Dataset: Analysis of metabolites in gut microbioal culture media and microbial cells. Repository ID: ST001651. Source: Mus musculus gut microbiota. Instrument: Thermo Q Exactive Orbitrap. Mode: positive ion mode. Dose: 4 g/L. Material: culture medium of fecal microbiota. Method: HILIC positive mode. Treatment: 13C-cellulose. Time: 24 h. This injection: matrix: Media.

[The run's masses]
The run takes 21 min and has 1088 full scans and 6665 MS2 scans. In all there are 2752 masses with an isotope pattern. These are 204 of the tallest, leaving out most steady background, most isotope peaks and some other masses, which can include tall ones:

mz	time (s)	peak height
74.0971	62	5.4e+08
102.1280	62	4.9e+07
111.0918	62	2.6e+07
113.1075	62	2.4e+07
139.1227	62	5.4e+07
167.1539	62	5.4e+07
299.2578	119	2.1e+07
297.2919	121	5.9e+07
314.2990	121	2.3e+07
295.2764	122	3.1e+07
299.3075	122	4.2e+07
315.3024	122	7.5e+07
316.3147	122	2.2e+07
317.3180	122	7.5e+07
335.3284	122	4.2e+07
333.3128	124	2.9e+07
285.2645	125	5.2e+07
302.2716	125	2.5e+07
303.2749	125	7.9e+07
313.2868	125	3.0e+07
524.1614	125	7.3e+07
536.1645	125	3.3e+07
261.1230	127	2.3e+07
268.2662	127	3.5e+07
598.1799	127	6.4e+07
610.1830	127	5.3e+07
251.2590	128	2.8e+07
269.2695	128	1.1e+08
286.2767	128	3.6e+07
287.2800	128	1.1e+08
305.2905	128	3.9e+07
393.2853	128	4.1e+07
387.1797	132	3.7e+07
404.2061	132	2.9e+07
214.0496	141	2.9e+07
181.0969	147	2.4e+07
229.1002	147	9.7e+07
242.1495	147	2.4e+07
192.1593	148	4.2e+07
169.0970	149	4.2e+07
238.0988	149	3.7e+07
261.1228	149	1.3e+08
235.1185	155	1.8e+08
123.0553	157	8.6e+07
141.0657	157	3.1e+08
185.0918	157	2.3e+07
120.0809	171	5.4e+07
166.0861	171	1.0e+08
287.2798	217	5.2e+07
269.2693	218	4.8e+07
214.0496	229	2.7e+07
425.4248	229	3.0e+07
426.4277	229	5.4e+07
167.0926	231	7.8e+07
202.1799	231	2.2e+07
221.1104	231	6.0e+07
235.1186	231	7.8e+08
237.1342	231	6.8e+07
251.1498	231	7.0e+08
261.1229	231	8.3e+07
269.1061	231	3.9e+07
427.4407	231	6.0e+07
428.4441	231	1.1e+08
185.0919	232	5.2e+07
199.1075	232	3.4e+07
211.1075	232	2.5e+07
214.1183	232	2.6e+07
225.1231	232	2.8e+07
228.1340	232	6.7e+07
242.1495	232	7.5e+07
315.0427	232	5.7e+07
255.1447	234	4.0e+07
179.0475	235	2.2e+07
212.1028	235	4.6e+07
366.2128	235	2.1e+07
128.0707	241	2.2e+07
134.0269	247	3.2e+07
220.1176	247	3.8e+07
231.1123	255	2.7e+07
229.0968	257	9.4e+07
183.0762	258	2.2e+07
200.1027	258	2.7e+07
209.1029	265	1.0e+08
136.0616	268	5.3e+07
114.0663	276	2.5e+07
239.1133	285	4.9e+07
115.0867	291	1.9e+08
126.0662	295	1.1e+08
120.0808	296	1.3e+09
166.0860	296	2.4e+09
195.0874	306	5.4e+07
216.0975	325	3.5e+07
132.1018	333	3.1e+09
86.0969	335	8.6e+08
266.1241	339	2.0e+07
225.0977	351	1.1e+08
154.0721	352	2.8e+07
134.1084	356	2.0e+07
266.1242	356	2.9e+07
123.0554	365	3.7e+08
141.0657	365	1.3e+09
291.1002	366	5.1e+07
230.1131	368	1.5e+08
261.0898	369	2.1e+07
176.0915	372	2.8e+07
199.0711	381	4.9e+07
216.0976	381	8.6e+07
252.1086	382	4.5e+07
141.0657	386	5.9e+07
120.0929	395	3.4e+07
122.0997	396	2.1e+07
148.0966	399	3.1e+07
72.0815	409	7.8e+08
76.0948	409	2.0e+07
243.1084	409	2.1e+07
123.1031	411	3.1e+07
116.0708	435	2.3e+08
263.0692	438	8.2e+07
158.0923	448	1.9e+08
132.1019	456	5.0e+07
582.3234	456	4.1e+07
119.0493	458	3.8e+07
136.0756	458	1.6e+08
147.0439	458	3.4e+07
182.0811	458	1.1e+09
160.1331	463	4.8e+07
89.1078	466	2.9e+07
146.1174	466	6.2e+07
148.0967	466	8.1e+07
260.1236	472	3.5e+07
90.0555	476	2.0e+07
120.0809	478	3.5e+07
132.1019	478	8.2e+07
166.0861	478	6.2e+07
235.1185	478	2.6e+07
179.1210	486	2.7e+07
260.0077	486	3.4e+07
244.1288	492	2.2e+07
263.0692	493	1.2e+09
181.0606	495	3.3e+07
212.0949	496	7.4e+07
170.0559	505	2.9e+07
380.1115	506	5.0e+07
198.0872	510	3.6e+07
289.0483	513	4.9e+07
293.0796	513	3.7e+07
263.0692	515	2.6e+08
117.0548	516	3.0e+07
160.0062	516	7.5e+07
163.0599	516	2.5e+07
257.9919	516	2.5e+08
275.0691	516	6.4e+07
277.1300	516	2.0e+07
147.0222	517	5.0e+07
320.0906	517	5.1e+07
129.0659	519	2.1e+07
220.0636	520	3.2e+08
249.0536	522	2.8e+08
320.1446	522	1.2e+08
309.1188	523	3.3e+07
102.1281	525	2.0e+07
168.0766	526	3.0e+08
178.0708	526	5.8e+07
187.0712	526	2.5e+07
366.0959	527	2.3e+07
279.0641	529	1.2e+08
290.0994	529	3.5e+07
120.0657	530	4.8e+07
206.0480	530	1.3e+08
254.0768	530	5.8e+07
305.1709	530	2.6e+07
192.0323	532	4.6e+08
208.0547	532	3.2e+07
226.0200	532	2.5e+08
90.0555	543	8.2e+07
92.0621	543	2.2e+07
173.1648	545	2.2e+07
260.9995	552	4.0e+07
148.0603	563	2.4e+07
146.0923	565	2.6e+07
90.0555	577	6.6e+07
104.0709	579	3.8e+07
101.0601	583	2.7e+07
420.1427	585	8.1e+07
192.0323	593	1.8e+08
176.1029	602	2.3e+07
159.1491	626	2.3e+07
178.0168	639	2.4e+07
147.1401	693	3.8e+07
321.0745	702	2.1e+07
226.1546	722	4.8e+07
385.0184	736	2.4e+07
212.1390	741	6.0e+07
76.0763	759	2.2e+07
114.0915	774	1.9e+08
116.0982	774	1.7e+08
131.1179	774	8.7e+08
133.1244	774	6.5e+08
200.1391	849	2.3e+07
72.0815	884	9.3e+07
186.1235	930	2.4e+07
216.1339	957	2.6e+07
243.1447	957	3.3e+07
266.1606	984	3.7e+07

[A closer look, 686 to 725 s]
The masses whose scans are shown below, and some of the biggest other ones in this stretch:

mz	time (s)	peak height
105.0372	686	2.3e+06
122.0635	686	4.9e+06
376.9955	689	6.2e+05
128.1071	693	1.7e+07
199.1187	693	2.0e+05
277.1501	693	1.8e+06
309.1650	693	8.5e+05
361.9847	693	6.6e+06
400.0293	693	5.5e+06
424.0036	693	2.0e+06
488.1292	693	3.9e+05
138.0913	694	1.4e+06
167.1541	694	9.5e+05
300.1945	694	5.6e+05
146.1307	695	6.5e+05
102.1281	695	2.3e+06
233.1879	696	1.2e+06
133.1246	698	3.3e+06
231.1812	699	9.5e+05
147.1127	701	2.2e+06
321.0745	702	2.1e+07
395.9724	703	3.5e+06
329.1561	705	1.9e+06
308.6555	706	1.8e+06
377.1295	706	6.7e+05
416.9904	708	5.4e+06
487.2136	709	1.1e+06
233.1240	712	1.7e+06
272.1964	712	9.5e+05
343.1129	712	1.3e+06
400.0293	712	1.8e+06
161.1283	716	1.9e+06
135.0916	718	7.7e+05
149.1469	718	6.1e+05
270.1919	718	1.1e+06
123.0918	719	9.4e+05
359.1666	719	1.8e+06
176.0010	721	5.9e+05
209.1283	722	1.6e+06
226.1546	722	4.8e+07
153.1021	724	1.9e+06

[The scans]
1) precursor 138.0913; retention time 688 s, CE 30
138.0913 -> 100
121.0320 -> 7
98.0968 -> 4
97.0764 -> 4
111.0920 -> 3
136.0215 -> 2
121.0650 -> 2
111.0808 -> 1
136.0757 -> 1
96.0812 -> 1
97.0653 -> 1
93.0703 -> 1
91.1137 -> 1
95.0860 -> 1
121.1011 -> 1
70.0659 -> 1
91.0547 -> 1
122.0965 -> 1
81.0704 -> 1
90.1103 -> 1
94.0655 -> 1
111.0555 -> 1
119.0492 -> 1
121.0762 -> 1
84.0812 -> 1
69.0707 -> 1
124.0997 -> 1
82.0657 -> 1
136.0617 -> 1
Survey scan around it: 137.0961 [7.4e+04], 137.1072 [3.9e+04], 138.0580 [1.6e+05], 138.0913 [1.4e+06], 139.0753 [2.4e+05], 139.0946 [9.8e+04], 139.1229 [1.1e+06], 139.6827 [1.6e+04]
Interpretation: The ion is C8H12NO+.

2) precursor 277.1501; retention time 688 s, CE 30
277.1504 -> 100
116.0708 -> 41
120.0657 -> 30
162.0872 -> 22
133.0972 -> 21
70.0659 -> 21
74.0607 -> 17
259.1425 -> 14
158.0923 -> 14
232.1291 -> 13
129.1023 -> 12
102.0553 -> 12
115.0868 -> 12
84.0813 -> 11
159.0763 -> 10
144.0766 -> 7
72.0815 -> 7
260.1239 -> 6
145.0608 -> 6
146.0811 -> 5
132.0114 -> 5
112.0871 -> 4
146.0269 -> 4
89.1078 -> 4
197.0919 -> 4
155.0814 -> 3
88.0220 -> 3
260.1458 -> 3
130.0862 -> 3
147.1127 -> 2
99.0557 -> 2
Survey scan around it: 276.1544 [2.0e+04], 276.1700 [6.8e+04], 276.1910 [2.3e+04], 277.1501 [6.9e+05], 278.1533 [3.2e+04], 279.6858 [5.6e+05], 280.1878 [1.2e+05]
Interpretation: C10H21N4O5+; most likely C10H20N4O5 as [M+H]+. No structure assigned. Confidence 0.98. Class: Carboxylic acids and derivatives.
Ranked candidates for C10H20N4O5 [M+H]+: 0.21 CC(O)C(NC(N)=NCCCC(N)C(=O)O)C(=O)O (in silico) | 0.79 not listed
Assigned peaks: 70.0659 = C4H8N+ | 72.0815 = C4H10N+ | 74.0607 = C3H8NO+ | 84.0813 = C5H10N+ | 89.1078 = C4H13N2+ | 99.0557 = C4H7N2O+ | 102.0553 = C4H8NO2+ | 112.0871 = C5H10N3+ | 115.0868 = C5H11N2O+ | 116.0708 = C5H10NO2+ | 120.0657 = C4H10NO3+ | 129.1023 = C6H13N2O+ | 130.0862 = C6H12NO2+ | 133.0972 = C5H13N2O2+ | 144.0766 = C5H10N3O2+ | 145.0608 = C5H9N2O3+ | 146.0811 = C6H12NO3+ | 147.1127 = C6H15N2O2+ | 155.0814 = C7H11N2O2+ | 158.0923 = C6H12N3O2+ | 159.0763 = C6H11N2O3+ | 162.0872 = C5H12N3O3+ | 197.0919 = C9H13N2O3+ | 232.1291 = C9H18N3O4+ (CH3NO lost) | 260.1239 = C10H18N3O5+ (NH3 lost) | 277.1504 = C10H21N4O5+ (precursor)

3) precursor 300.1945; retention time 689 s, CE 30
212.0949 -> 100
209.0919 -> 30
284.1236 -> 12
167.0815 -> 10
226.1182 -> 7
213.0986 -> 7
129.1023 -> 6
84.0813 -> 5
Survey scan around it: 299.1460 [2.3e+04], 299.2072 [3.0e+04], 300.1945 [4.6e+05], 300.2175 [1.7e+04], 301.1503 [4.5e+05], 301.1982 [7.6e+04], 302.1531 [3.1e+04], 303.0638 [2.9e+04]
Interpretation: No annotation.

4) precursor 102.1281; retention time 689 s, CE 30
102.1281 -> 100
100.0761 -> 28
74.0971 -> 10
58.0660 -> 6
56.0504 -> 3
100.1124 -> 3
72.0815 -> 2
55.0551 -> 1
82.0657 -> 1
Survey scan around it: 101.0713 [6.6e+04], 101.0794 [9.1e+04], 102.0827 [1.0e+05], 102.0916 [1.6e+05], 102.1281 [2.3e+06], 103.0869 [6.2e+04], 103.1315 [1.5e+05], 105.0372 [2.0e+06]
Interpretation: Ion formula probably C6H16N+.

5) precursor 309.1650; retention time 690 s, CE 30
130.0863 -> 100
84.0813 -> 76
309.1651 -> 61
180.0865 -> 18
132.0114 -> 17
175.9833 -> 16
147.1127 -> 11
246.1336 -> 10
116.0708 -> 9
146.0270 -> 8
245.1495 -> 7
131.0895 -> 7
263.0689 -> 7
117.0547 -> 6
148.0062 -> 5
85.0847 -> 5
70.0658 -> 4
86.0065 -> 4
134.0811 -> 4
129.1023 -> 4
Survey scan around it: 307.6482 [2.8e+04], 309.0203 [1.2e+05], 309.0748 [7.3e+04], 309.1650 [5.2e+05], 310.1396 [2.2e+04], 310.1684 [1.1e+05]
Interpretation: C12H25N2O7+; most likely C12H24N2O7 as [M+H]+. No structure assigned. Confidence 0.98. Class: Carboxylic acids and derivatives.
Assigned peaks: 70.0658 = C4H8N+ | 84.0813 = C5H10N+ | 116.0708 = C5H10NO2+ | 117.0547 = C5H9O3+ | 129.1023 = C6H13N2O+ | 130.0863 = C6H12NO2+ | 134.0811 = C5H12NO3+ | 147.1127 = C6H15N2O2+ | 180.0865 = C6H14NO5+ | 245.1495 = C11H21N2O4+ (CH2O2 + H2O lost) | 246.1336 = C11H20NO5+ (CH5NO2 lost) | 309.1651 = C12H25N2O7+ (precursor)

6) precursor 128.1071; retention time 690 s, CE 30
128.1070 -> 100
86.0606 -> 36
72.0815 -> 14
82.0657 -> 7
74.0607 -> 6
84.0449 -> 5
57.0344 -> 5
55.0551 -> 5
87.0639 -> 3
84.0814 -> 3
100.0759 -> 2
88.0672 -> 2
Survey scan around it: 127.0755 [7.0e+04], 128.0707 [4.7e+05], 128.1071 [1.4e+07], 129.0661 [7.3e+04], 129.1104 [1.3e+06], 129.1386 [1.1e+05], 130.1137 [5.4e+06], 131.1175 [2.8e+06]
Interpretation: The ion is C7H14NO+. Confidence 0.97.
Assigned peaks: 55.0551 = C4H7+ (C3H7NO lost) | 57.0344 = C3H5O+ (C4H9N lost) | 72.0815 = C4H10N+ (C3H4O lost) | 74.0607 = C3H8NO+ (C4H6 lost) | 82.0657 = C5H8N+ (C2H6O lost) | 84.0449 = C4H6NO+ (C3H8 lost) | 84.0814 = C5H10N+ (C2H4O lost) | 86.0606 = C4H8NO+ (C3H6 lost) | 100.0759 = C5H10NO+ (C2H4 lost) | 128.1070 = C7H14NO+ (precursor)

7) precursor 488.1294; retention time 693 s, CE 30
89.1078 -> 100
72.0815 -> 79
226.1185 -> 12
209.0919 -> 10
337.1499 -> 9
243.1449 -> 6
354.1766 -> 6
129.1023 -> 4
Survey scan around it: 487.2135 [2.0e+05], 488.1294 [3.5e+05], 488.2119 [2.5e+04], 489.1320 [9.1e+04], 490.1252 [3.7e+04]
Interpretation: Low-mass fragments fit 89.1078 C4H13N2+, 72.0815 C4H10N+.

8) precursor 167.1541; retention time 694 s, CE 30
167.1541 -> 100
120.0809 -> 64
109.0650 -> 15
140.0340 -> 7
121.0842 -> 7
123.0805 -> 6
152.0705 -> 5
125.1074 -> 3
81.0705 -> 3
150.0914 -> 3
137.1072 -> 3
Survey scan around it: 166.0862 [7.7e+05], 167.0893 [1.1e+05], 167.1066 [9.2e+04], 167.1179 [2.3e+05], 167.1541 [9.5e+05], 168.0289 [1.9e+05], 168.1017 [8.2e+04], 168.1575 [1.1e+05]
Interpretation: Ion formula probably C10H19N2+. This ion alone may not settle the call.

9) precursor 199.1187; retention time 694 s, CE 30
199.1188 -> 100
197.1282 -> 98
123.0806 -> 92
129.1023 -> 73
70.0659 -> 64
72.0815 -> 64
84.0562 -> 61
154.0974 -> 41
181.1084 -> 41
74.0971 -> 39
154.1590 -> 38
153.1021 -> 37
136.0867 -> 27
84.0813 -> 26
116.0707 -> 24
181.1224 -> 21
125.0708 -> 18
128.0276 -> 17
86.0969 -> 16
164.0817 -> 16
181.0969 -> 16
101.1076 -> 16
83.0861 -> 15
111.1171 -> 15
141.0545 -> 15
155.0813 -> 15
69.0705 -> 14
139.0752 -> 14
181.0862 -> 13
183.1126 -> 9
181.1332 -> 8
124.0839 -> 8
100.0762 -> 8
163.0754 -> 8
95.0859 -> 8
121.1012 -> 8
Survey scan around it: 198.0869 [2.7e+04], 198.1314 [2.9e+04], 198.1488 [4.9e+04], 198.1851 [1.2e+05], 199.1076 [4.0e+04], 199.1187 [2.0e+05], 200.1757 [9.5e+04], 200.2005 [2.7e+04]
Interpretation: C8H15N4O2+; most likely C8H14N4O2 as [M+H]+. No structure assigned. Confidence 0.85.
Ranked candidates for C8H14N4O2 [M+H]+: 0.43 2-amino-5-(1H-imidazol-2-ylamino)pentanoic acid, NC(CCCNc1ncc[nH]1)C(=O)O | 0.07 2-amino-5-(2-aminoimidazol-1-yl)pentanoic acid, Nc1nccn1CCCC(N)C(=O)O | 0.50 not listed
Assigned peaks: 69.0705 = C5H9+ | 70.0659 = C4H8N+ | 72.0815 = C4H10N+ | 74.0971 = C4H12N+ | 83.0861 = C6H11+ | 84.0562 = C3H6N3+ | 84.0813 = C5H10N+ | 86.0969 = C5H12N+ | 100.0762 = C5H10NO+ (C3H5N3O lost) | 101.1076 = C5H13N2+ (C3H2N2O2 lost) | 116.0707 = C5H10NO2+ (C3H5N3 lost) | 125.0708 = C6H9N2O+ (C2H6N2O lost) | 129.1023 = C6H13N2O+ (C2H2N2O lost) | 136.0867 = C7H10N3+ (CH5NO2 lost) | 154.0974 = C7H12N3O+ (CH3NO lost) | 155.0813 = C7H11N2O2+ (CH4N2 lost) | 164.0817 = C8H10N3O+ (H2O + NH3 lost) | 181.1084 = C8H13N4O+ (H2O lost) | 199.1188 = C8H15N4O2+ (precursor)

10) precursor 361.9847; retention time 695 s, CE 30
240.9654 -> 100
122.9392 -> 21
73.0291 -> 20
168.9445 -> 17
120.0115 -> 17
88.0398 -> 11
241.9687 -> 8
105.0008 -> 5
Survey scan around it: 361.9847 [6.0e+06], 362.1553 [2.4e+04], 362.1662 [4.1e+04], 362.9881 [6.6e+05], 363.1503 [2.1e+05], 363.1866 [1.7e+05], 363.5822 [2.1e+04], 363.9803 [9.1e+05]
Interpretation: Low-mass fragments fit 88.0398 C3H6NO2+, 73.0291 C3H5O2+.

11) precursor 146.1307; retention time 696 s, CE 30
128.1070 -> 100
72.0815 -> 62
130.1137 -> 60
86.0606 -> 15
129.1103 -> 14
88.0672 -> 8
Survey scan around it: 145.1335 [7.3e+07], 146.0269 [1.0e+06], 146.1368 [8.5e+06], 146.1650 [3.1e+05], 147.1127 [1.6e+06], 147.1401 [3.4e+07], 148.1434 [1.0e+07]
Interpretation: Low-mass fragments fit 86.0606 C4H8NO+, 72.0815 C4H10N+. The spectrum may be mixed.

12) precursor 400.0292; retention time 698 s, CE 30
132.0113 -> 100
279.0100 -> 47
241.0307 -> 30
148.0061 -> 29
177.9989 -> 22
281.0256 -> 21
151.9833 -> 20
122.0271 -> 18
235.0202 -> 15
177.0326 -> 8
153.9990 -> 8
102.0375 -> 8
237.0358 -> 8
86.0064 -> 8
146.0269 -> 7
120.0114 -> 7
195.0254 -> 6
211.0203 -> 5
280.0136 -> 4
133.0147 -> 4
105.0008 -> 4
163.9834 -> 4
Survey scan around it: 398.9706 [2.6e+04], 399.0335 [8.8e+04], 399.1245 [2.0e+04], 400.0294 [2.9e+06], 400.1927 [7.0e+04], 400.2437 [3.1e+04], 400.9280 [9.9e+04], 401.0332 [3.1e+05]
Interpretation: C11H18N3O7S3+; most likely C11H17N3O7S3 as [M+H]+. No structure assigned. Confidence 0.83.
Ranked candidates for C11H17N3O7S3 [M+H]+: 0.13 NC(CSSCC(NC(=O)C1CSC(C(=O)O)N1)C(=O)O)C(=O)O (in silico) | 0.03 NC(CSSCC(NC(=O)C1NC(C(=O)O)CS1)C(=O)O)C(=O)O (in silico) | 0.84 not listed
Assigned peaks: 86.0064 = C3H4NS+ | 102.0375 = C4H8NS+ | 105.0008 = C3H5O2S+ | 120.0114 = C3H6NO2S+ | 122.0271 = C3H8NO2S+ | 132.0113 = C4H6NO2S+ | 146.0269 = C5H8NO2S+ | 148.0061 = C4H6NO3S+ | 177.0326 = C5H9N2O3S+ | 211.0203 = C5H11N2O3S2+ | 235.0202 = C7H11N2O3S2+ | 237.0358 = C7H13N2O3S2+ | 241.0307 = C6H13N2O4S2+ | 279.0100 = C8H11N2O5S2+ | 281.0256 = C8H13N2O5S2+

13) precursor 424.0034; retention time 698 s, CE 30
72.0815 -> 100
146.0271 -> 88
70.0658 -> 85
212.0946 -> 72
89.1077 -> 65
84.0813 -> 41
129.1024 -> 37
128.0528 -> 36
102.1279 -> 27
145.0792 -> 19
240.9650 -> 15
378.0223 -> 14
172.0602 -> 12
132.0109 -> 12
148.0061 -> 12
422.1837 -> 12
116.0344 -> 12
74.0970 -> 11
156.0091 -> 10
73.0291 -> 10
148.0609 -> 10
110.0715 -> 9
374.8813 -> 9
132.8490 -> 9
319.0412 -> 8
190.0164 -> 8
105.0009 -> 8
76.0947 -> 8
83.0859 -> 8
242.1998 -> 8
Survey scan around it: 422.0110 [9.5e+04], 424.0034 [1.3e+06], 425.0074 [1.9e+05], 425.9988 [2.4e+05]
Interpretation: Low-mass fragments fit 148.0609 C5H10NO4+, 129.1024 C6H13N2O+, 116.0344 C4H6NO3+, 110.0715 C5H8N3+, 102.1279 C6H16N+, 89.1077 C4H13N2+, 84.0813 C5H10N+, 83.0859 C6H11+, 74.0970 C4H12N+, 73.0291 C3H5O2+, 72.0815 C4H10N+, 70.0658 C4H8N+. Often a marker: 84.0813 (lysine or pipecolate immonium), 70.0658 (proline immonium); isomers are possible. Ranked ion formulas (unconfirmed): C12H15N3O8PS2+, score 0.09.

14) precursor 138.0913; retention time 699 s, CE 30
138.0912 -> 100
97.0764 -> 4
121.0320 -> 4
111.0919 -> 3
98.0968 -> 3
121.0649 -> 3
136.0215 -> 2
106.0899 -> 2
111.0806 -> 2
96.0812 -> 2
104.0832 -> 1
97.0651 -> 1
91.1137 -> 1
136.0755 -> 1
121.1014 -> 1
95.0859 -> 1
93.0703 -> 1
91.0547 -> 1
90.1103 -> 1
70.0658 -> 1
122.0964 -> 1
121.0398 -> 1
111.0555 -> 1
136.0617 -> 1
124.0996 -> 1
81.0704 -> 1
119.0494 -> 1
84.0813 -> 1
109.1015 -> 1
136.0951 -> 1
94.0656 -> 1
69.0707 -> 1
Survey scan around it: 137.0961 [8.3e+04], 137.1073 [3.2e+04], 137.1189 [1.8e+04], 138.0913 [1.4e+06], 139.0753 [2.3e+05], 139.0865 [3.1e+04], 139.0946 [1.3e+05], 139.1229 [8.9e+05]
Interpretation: The ion is C8H12NO+.

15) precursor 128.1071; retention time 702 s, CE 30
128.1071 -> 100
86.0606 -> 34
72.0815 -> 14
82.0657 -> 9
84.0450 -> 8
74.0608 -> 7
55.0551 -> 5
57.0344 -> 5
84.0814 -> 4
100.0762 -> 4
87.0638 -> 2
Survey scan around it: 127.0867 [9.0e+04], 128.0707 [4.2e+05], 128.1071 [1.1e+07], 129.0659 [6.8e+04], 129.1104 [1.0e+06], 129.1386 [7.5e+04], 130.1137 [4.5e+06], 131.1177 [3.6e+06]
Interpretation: The ion is C7H14NO+. Confidence 0.98.
Assigned peaks: 55.0551 = C4H7+ (C3H7NO lost) | 57.0344 = C3H5O+ (C4H9N lost) | 72.0815 = C4H10N+ (C3H4O lost) | 74.0608 = C3H8NO+ (C4H6 lost) | 82.0657 = C5H8N+ (C2H6O lost) | 84.0450 = C4H6NO+ (C3H8 lost) | 84.0814 = C5H10N+ (C2H4O lost) | 86.0606 = C4H8NO+ (C3H6 lost) | 100.0762 = C5H10NO+ (C2H4 lost) | 128.1071 = C7H14NO+ (precursor)

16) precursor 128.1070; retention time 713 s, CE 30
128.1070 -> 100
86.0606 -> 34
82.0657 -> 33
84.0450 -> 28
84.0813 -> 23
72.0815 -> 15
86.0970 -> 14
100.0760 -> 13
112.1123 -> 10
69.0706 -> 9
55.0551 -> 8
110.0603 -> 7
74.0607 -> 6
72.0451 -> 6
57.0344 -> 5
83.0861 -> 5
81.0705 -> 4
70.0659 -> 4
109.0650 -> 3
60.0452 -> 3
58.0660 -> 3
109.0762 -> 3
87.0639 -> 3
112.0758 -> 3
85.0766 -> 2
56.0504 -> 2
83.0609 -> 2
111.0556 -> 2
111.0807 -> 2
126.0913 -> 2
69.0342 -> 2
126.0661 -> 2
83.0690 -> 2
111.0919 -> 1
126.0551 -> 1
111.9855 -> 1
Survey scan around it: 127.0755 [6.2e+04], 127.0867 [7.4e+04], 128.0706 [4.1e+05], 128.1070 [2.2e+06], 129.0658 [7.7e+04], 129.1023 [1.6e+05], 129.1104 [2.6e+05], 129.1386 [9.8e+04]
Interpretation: The ion is C7H14NO+. Confidence 0.98.
Assigned peaks: 55.0551 = C4H7+ (C3H7NO lost) | 56.0504 = C3H6N+ (C4H8O lost) | 57.0344 = C3H5O+ (C4H9N lost) | 58.0660 = C3H8N+ (C4H6O lost) | 60.0452 = C2H6NO+ (C5H8 lost) | 69.0342 = C4H5O+ (C3H9N lost) | 69.0706 = C5H9+ (C2H5NO lost) | 70.0659 = C4H8N+ (C3H6O lost) | 72.0451 = C3H6NO+ (C4H8 lost) | 72.0815 = C4H10N+ (C3H4O lost) | 74.0607 = C3H8NO+ (C4H6 lost) | 81.0705 = C6H9+ (CH5NO lost) | 82.0657 = C5H8N+ (C2H6O lost) | 83.0861 = C6H11+ (CH3NO lost) | 84.0450 = C4H6NO+ (C3H8 lost) | 84.0813 = C5H10N+ (C2H4O lost) | 86.0606 = C4H8NO+ (C3H6 lost) | 86.0970 = C5H12N+ (C2H2O lost) | 100.0760 = C5H10NO+ (C2H4 lost) | 111.0807 = C7H11O+ (NH3 lost) | 112.0758 = C6H10NO+ (CH4 lost) | 128.1070 = C7H14NO+ (precursor)

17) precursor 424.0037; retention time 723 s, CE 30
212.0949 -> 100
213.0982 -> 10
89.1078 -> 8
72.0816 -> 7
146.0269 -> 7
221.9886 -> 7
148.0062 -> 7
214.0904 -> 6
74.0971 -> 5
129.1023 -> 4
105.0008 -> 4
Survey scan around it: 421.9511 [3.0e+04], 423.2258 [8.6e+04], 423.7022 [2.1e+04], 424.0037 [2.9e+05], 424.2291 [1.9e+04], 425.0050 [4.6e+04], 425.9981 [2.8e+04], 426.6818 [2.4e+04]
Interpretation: Low-mass fragments fit 89.1078 C4H13N2+, 74.0971 C4H12N+.

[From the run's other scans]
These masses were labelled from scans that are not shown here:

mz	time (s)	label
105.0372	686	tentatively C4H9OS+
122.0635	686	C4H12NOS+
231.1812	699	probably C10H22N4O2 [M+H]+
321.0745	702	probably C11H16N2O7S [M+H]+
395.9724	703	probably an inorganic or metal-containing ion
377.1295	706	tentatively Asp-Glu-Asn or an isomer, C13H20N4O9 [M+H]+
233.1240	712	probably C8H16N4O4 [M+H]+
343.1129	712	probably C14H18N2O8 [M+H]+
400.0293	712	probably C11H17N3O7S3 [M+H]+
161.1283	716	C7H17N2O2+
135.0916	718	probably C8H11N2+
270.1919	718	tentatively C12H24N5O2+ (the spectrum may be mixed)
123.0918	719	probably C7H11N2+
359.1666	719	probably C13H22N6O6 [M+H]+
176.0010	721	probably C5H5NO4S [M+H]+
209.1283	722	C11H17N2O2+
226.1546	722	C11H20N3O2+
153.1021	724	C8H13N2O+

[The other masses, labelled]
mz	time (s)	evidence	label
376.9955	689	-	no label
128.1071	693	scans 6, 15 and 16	C7H14NO+
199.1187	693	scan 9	probably C8H14N4O2 [M+H]+
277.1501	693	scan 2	probably C10H20N4O5 [M+H]+
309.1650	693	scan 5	probably C12H24N2O7 [M+H]+
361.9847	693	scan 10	no label
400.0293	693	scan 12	probably C11H17N3O7S3 [M+H]+
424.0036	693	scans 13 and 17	no label
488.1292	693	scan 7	no label
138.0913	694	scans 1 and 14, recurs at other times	probably C8H12NO+ (perhaps background, or a peak's tail)
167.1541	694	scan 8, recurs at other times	tentatively C10H19N2+ (perhaps background, or a peak's tail)
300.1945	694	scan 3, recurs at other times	no label (perhaps background, or a peak's tail)
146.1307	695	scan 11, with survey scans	probably an isotope peak of 145.1335
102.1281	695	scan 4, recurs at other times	tentatively C6H16N+ (perhaps background, or a peak's tail)
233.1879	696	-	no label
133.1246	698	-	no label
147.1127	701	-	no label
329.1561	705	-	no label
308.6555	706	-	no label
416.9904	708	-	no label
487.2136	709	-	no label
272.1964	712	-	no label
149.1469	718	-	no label